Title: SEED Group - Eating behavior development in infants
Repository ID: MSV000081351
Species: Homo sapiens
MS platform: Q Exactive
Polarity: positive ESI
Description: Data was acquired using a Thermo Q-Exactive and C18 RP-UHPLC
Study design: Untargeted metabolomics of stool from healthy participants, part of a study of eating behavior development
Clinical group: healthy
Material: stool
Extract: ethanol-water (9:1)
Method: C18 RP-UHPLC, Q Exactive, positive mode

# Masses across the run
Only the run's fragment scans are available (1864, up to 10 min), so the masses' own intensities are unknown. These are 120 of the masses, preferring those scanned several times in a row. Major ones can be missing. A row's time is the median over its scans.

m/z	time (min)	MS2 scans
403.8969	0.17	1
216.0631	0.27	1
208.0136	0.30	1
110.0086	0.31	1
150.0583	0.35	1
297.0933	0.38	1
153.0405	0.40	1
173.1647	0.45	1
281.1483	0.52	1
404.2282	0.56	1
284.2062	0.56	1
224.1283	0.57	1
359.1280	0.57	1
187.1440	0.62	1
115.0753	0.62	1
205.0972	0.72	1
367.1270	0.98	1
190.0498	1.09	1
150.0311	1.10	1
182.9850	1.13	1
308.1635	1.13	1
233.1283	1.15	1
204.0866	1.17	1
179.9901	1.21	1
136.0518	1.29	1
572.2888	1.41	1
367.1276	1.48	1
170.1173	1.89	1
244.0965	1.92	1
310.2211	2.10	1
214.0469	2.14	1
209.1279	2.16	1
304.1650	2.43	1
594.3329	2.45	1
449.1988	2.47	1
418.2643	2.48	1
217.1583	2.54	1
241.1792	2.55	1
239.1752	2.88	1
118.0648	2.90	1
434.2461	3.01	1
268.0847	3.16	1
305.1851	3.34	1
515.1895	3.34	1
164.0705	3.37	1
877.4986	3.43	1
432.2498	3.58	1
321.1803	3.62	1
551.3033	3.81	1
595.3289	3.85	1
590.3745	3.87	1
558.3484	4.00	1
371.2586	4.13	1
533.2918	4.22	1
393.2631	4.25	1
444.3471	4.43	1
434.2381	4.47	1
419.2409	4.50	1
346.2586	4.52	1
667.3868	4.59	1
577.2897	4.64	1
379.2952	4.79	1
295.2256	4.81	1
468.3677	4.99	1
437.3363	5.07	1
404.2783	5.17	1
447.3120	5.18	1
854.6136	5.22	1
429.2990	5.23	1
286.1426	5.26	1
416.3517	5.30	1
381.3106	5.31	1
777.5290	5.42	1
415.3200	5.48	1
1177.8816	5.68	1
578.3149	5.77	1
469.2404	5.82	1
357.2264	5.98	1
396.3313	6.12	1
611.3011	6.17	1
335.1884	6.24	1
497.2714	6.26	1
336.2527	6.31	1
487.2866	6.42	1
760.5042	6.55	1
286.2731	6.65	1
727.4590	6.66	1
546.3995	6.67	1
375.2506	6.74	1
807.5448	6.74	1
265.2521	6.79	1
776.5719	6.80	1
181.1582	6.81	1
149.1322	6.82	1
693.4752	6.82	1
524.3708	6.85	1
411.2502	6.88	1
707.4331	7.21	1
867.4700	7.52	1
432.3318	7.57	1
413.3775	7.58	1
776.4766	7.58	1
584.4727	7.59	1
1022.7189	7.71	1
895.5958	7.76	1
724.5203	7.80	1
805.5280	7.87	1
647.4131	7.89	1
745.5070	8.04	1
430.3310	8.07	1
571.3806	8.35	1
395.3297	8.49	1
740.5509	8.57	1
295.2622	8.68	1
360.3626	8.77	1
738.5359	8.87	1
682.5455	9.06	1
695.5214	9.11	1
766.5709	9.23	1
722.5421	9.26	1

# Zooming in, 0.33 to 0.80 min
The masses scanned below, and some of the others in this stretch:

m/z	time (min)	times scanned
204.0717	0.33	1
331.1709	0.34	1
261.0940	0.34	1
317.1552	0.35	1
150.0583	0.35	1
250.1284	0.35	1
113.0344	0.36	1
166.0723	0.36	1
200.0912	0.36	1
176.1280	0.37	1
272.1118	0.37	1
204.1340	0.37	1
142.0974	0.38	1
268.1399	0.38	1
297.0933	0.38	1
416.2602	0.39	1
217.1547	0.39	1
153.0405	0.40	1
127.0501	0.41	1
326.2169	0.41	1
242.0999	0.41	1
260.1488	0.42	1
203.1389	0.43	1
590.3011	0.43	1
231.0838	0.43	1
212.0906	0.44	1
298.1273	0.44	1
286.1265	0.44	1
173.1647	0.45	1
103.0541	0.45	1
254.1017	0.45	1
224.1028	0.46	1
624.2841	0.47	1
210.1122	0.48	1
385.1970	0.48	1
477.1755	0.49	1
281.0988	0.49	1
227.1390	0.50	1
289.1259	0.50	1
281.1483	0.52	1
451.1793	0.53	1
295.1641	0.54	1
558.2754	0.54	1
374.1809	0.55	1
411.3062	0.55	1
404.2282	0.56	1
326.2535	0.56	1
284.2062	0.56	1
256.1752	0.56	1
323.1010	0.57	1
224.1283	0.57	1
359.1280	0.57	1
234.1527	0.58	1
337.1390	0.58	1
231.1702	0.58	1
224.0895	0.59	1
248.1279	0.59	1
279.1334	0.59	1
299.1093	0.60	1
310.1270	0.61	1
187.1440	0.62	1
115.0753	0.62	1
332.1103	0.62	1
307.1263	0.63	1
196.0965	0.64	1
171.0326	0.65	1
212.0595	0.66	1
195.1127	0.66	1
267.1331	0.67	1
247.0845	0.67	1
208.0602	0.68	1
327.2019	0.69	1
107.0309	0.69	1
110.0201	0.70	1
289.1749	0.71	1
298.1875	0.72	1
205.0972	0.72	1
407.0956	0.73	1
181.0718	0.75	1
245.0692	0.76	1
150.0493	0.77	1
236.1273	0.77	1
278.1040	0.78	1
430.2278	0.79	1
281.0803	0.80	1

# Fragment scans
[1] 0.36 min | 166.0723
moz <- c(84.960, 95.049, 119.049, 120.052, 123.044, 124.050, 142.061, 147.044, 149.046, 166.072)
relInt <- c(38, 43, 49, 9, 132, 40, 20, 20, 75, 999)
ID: Best ion formula, uncertain: C6H8N5O+.

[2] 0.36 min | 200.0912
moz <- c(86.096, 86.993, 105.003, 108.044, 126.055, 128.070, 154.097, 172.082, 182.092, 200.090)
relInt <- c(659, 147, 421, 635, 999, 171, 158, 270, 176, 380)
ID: C9H14NO4+; most likely C9H13NO4 as [M+H]+. No structure assigned.
Annotated peaks: 200.090 = precursor | 128.070 = C6H10NO2+ | 126.055 = C6H8NO2+ | 108.044 = C6H6NO+ | 86.096 = C5H12N+

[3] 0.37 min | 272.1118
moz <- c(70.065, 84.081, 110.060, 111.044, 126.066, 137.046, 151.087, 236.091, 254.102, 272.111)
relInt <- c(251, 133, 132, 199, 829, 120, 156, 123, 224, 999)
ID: Losses from the precursor: H2O to 254.102, 2 H2O to 236.091, C6H10O5 to 110.060. Small ions: 151.087 C8H11N2O+, 126.066 C5H8N3O+, 111.044 C6H7O2+, 110.060 C6H8NO+, 84.081 C5H10N+, 70.065 C4H8N+. Often a marker: 84.081 (lysine or pipecolate immonium), 70.065 (proline immonium); isomers are possible.

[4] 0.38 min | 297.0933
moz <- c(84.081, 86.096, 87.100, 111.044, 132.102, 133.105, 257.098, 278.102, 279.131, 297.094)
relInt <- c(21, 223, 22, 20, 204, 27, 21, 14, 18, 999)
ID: Small ions: 86.096 C5H12N+, 84.081 C5H10N+. Often a marker: 86.096 (leucine or isoleucine immonium); isomers are possible. Ranked ion formulas (unconfirmed): C9H17N2O9+ 0.10.

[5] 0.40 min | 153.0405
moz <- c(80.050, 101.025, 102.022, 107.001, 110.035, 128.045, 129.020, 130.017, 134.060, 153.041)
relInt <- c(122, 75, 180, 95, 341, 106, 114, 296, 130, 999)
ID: C5H5N4O2+; most likely C5H4N4O2 as [M+H]+. No structure assigned.

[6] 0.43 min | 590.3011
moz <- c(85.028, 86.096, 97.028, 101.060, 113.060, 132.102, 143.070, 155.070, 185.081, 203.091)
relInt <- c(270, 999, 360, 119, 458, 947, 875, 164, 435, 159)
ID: Ranked ion formulas (unconfirmed): C24H48NO15+ 0.64. Assuming C24H48NO15+: assigned product ions: 203.091 C9H15O5+, 185.081 C9H13O4+, 155.070 C8H11O3+, 143.070 C7H11O3+, 113.060 C6H9O2+, 101.060 C5H9O2+, 97.028 C5H5O2+, 85.028 C4H5O2+.

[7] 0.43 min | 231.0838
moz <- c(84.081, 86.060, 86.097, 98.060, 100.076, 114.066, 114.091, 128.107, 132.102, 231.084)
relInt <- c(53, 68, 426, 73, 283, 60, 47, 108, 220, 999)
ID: Small ions: 100.076 C5H10NO+, 98.060 C5H8NO+, 86.060 C4H8NO+, 84.081 C5H10N+.

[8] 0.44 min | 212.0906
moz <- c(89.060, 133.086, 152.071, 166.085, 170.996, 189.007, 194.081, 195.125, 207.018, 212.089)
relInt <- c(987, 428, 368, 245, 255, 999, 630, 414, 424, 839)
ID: Losses from the precursor: H2O to 194.081, CH2O2 to 166.085, C2H4O2 to 152.071. Small ions: 152.071 C8H10NO2+, 133.086 C6H13O3+, 89.060 C4H9O2+. Often a marker: 133.086 (polyethylene glycol unit), 89.060 (polyethylene glycol unit); isomers are possible.

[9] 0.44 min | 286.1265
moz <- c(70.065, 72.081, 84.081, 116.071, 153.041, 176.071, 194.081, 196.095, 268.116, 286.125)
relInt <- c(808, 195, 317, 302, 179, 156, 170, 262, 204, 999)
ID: Best ion formula, uncertain: C11H21NNaO6+. Another ion of the same compound would help confirm this.
Annotated peaks: 286.125 = precursor | 268.116 = C11H19NNaO5+ | 196.095 = C8H15NNaO3+ | 194.081 = C10H12NO3+ | 176.071 = C10H10NO2+ | 116.071 = C5H10NO2+ | 84.081 = C5H10N+ | 72.081 = C4H10N+ | 70.065 = C4H8N+

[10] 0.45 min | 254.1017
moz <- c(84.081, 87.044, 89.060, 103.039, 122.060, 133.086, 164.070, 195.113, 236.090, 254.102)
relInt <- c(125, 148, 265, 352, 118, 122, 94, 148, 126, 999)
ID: C12H16NO5+; most likely C12H15NO5 as [M+H]+. No structure assigned.
Candidates for C12H15NO5 [M+H]+, with the chance of each: O=Cc1ccc2n1CC1(CC(O)C(CO)O1)OC2 24% | O=Cc1ccc2n1CC1(CC(O)C(O)CO1)OC2 19% | O=Cc1ccc2n1CC1(CC2)OC(O)C(CO)O1 5% | NC(=O)c1cccc(C2OC(CO)C(O)C2O)c1 4% | something else 48%
Annotated peaks: 254.102 = precursor | 164.070 = C9H10NO2+ | 133.086 = C6H13O3+ | 122.060 = C7H8NO+ | 103.039 = C4H7O3+ | 89.060 = C4H9O2+ | 87.044 = C4H7O2+ | 84.081 = C5H10N+

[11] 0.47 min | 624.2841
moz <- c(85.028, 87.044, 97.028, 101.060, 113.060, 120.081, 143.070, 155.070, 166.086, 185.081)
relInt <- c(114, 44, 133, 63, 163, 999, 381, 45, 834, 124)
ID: Ranked ion formulas (unconfirmed): C27H46NO15+ 0.71. If right, neutral C27H42O15, [M+NH4]+. Assuming C27H46NO15+: peaks explained: 185.081 C9H13O4+, 166.086 C9H12NO2+, 155.070 C8H11O3+, 143.070 C7H11O3+, 113.060 C6H9O2+, 101.060 C5H9O2+, 97.028 C5H5O2+, 87.044 C4H7O2+, 85.028 C4H5O2+.

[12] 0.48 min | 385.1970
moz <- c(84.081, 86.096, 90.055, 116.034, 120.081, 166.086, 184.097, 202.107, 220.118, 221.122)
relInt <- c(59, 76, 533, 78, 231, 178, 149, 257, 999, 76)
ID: Best ion formula, uncertain: C18H29N2O7+.
Annotated peaks: 220.118 = C9H18NO5+ | 202.107 = C9H16NO4+ | 184.097 = C9H14NO3+ | 166.086 = C9H12NO2+ | 120.081 = C8H10N+ | 116.034 = C4H6NO3+ | 90.055 = C3H8NO2+ | 86.096 = C5H12N+ | 84.081 = C5H10N+

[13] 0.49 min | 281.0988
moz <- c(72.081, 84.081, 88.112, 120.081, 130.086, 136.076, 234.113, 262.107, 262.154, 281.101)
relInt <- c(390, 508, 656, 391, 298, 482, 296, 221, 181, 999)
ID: Small ions: 72.081 C4H10N+.

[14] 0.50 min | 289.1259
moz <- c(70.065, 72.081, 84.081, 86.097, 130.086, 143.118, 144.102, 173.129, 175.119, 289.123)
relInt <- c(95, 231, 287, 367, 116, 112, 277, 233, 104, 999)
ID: Small ions: 173.129 C8H17N2O2+, 144.102 C7H14NO2+, 143.118 C7H15N2O+, 130.086 C6H12NO2+, 86.097 C5H12N+, 84.081 C5H10N+, 72.081 C4H10N+, 70.065 C4H8N+. Often a marker: 86.097 (leucine or isoleucine immonium), 84.081 (lysine or pipecolate immonium), 70.065 (proline immonium); isomers are possible.

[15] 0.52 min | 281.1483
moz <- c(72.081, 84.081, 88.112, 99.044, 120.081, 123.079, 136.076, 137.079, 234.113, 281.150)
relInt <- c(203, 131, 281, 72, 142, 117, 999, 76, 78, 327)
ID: [M+H]+ of C14H20N2O4; a weak lead is Tyrosyl-Valine, CC(C)C(NC(=O)C(N)Cc1ccc(O)cc1)C(=O)O or something close to it. Likely class: Carboxylic acids and derivatives. This scan alone may not settle the call.
Candidates for C14H20N2O4 [M+H]+, with the chance of each: Tyrosyl-Valine, CC(C)C(NC(=O)C(N)Cc1ccc(O)cc1)C(=O)O 17% | something else 83%
Annotated peaks: 281.150 = precursor | 234.113 = C13H16NO3+ | 136.076 = C8H10NO+ | 120.081 = C8H10N+ | 99.044 = C5H7O2+ | 88.112 = C5H14N+ | 84.081 = C5H10N+ | 72.081 = C4H10N+

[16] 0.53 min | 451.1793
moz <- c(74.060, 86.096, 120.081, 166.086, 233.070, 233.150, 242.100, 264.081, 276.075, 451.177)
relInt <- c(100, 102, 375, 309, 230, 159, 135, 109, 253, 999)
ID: Small ions: 120.081 C8H10N+, 86.096 C5H12N+, 74.060 C3H8NO+. Often a marker: 120.081 (phenylalanine immonium), 86.096 (leucine or isoleucine immonium); isomers are possible.

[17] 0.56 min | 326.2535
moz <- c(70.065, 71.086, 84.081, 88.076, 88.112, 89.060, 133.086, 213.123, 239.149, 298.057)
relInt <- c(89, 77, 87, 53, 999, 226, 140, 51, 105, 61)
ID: Small ions: 89.060 C4H9O2+, 88.112 C5H14N+, 88.076 C4H10NO+, 84.081 C5H10N+, 71.086 C5H11+, 70.065 C4H8N+. Often a marker: 89.060 (polyethylene glycol unit); isomers are possible.

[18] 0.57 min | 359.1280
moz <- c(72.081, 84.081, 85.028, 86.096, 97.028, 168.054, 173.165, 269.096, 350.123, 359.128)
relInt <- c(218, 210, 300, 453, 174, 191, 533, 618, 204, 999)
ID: Small ions: 97.028 C5H5O2+, 86.096 C5H12N+, 85.028 C4H5O2+, 84.081 C5H10N+, 72.081 C4H10N+. Often a marker: 86.096 (leucine or isoleucine immonium), 84.081 (lysine or pipecolate immonium); isomers are possible.

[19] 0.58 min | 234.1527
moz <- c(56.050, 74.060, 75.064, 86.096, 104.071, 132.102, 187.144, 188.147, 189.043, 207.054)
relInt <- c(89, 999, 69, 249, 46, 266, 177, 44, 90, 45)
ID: [M+H]+ of C10H20N2O4; a weak lead is Ile-Thr, CCC(C)C(N)C(=O)NC(C(=O)O)C(C)O or something close to it. Likely class: Carboxylic acids and derivatives. What was isolated is the M+1 isotope of that ion.

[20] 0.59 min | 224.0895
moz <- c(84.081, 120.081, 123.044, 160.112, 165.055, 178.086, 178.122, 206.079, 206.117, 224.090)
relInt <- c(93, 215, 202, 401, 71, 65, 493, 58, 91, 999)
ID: Best ion formula, uncertain: C9H15NNaO4+. This scan alone may not settle the call.

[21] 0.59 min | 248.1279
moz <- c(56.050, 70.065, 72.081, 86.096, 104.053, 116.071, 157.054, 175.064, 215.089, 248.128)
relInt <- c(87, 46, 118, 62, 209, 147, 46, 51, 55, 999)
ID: C14H18NO3+; most likely C14H17NO3 as [M+H]+. No structure assigned.

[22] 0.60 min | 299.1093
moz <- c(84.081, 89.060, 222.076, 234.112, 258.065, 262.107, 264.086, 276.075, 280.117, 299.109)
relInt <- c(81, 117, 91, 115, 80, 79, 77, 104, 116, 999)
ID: Best ion formula, uncertain: C10H15N6O5+. Another ion of the same compound would help confirm this.

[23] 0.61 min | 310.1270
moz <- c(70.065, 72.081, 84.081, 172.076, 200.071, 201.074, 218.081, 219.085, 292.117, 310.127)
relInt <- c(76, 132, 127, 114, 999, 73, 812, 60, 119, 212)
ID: Best ion formula, uncertain: C15H20NO6+.
Annotated peaks: 310.127 = precursor | 292.117 = C15H18NO5+ | 218.081 = C12H12NO3+ | 200.071 = C12H10NO2+ | 172.076 = C11H10NO+ | 84.081 = C5H10N+ | 72.081 = C4H10N+ | 70.065 = C4H8N+

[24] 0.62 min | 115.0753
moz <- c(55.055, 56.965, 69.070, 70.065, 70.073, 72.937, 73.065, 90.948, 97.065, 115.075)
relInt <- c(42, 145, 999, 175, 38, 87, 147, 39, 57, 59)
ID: Losses from the precursor: C2H2O to 73.065, CH2O2 to 69.070. Small ions: 97.065 C6H9O+, 73.065 C4H9O+, 70.065 C4H8N+, 69.070 C5H9+. Often a marker: 70.065 (proline immonium); isomers are possible.

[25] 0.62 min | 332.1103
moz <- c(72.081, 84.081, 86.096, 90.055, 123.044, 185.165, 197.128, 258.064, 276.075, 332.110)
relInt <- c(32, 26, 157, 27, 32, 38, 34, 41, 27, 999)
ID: C15H19NNaO6+; most likely C15H19NO6 as [M+Na]+. No structure assigned. Another ion of the same compound would help confirm this.
Annotated peaks: 332.110 = precursor | 123.044 = C7H7O2+ | 90.055 = C3H8NO2+ | 86.096 = C5H12N+ | 84.081 = C5H10N+ | 72.081 = C4H10N+

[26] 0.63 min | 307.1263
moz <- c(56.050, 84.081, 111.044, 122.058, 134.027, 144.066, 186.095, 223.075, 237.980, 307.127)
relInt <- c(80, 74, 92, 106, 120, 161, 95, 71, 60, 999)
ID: Best ion formula, uncertain: C13H20N2NaO5+. Another ion of the same compound would help confirm this.
Annotated peaks: 307.127 = precursor | 144.066 = C6H10NO3+ | 122.058 = C5H9NNaO+ | 111.044 = C6H7O2+ | 84.081 = C5H10N+ | 56.050 = C3H6N+

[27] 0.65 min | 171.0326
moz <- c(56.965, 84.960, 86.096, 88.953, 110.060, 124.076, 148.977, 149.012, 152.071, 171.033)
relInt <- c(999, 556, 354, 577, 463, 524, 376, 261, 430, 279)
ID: Small ions: 110.060 C6H8NO+.

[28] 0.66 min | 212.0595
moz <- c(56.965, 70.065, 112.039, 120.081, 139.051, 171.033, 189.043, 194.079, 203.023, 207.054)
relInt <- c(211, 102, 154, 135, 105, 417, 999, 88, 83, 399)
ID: Small ions: 120.081 C8H10N+, 70.065 C4H8N+.

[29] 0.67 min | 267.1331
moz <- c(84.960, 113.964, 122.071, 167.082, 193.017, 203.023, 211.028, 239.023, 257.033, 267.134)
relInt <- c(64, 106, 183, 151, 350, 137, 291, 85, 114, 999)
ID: Best ion formula, uncertain: C13H19N2O4+. This scan alone may not settle the call.

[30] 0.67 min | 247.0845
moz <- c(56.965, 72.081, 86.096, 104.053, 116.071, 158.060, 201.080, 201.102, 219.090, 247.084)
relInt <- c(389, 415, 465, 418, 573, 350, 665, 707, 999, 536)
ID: Losses from the precursor: CO to 219.090, CH2O2 to 201.080. Small ions: 116.071 C5H10NO2+, 86.096 C5H12N+, 72.081 C4H10N+. Often a marker: 86.096 (leucine or isoleucine immonium); isomers are possible.

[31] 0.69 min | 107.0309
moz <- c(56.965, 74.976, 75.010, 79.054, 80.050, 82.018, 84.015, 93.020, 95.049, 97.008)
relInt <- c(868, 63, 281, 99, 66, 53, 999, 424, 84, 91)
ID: Not annotated.

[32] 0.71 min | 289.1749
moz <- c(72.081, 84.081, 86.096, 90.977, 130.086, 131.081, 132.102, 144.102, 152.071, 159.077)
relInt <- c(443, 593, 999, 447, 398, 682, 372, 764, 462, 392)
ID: Best ion formula, uncertain: C13H25N2O5+. This scan alone may not settle the call.
Annotated peaks: 159.077 = C6H11N2O3+ | 152.071 = C8H10NO2+ | 144.102 = C7H14NO2+ | 132.102 = C6H14NO2+ | 131.081 = C5H11N2O2+ | 130.086 = C6H12NO2+ | 86.096 = C5H12N+ | 84.081 = C5H10N+ | 72.081 = C4H10N+

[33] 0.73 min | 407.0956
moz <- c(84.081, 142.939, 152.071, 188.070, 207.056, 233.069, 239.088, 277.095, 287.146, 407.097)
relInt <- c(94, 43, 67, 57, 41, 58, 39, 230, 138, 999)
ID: Small ions: 152.071 C8H10NO2+, 84.081 C5H10N+. Often a marker: 84.081 (lysine or pipecolate immonium); isomers are possible.

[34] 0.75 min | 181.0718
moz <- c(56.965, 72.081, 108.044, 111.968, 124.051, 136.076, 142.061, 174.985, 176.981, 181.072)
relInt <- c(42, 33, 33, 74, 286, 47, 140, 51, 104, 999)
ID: C7H9N4O2+; most likely C7H8N4O2 as [M+H]+. No structure assigned.
Candidates for C7H8N4O2 [M+H]+, with the chance of each: Theophylline, Cn1c(=O)c2[nH]cnc2n(C)c1=O 26% | something else 74%
Annotated peaks: 181.072 = precursor | 142.061 = C5H8N3O2+ | 124.051 = C5H6N3O+ | 108.044 = C6H6NO+

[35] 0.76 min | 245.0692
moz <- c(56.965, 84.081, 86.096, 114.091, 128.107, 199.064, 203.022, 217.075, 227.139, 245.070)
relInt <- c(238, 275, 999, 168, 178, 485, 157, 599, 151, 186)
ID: Likely metal adduct ion. This scan alone may not settle the call.

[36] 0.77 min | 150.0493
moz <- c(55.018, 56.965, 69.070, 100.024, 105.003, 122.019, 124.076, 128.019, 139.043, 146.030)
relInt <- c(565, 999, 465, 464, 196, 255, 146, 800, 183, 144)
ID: Losses from the precursor: C2H4 to 122.019.

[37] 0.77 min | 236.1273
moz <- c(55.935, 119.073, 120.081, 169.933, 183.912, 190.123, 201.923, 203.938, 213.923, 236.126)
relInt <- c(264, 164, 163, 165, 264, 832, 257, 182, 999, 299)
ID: The ion is C13H18NO3+. This scan alone may not settle the call.

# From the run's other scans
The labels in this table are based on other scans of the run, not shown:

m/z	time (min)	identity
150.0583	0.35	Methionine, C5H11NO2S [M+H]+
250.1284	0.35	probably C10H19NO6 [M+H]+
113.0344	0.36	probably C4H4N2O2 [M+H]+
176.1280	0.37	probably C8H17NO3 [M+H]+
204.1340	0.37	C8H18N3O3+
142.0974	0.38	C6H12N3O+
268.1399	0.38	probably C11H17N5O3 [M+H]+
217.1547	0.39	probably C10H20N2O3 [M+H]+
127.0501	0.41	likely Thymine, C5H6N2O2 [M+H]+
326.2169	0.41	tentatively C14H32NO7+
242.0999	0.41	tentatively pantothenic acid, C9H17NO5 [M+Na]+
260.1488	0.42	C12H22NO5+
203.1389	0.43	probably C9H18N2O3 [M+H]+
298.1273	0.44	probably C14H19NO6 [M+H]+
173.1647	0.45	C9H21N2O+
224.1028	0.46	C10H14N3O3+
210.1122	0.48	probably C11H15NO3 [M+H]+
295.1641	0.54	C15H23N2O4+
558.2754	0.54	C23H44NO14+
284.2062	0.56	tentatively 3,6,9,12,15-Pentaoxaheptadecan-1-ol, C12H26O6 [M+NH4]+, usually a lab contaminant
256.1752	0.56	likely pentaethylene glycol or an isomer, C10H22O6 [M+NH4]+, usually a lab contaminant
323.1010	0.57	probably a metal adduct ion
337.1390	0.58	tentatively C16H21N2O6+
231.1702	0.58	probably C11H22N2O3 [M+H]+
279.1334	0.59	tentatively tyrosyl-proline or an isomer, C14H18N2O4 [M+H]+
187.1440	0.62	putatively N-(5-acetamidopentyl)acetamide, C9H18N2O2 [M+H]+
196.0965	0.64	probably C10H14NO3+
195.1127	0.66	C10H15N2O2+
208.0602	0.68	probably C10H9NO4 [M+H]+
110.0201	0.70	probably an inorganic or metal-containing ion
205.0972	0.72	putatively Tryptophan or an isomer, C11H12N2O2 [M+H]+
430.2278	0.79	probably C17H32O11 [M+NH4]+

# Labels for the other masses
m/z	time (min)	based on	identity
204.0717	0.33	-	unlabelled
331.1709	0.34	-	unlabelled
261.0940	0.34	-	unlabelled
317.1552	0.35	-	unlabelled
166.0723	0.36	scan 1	tentatively C6H8N5O+
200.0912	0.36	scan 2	probably C9H13NO4 [M+H]+
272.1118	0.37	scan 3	unlabelled
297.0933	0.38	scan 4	unlabelled
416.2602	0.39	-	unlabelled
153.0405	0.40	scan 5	probably C5H4N4O2 [M+H]+
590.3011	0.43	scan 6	unlabelled
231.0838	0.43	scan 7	unlabelled
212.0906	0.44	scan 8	unlabelled
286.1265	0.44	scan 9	tentatively C11H21NNaO6+
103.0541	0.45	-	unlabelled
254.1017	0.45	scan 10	probably C12H15NO5 [M+H]+
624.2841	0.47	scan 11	unlabelled
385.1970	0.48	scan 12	tentatively C18H29N2O7+
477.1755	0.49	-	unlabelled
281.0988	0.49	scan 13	unlabelled
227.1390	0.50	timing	probably [M+NH4]+ of the molecule that gives 210.1122 (C11H15NO3)
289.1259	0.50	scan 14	unlabelled
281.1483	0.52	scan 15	tentatively Tyrosyl-Valine or an isomer, C14H20N2O4 [M+H]+
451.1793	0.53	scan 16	unlabelled
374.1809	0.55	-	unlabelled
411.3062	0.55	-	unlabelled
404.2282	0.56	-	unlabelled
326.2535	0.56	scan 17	unlabelled
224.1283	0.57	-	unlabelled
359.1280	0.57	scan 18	unlabelled
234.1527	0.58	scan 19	perhaps an isotope peak of C10H21N2O4+
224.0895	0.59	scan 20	tentatively C9H15NNaO4+
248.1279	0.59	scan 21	probably C14H17NO3 [M+H]+
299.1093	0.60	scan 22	tentatively C10H15N6O5+
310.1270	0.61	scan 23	tentatively C15H20NO6+
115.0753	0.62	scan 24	unlabelled
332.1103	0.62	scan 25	probably C15H19NO6 [M+Na]+
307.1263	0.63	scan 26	tentatively C13H20N2NaO5+
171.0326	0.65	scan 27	unlabelled
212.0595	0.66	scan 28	unlabelled
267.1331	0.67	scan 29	tentatively C13H19N2O4+
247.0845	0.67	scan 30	unlabelled
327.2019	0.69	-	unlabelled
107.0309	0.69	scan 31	unlabelled
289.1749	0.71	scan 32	tentatively C13H25N2O5+
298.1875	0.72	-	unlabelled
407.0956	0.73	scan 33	unlabelled
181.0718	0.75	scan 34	probably C7H8N4O2 [M+H]+
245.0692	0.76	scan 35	probably a metal adduct ion
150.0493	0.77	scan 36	unlabelled
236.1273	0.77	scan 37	probably C13H18NO3+
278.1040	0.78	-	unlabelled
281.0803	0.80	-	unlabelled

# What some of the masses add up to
- At 0.48 min, 2 masses probably come from one molecule, C11H15NO3: 210.1122 [M+H]+ and 227.1390 [M+NH4]+.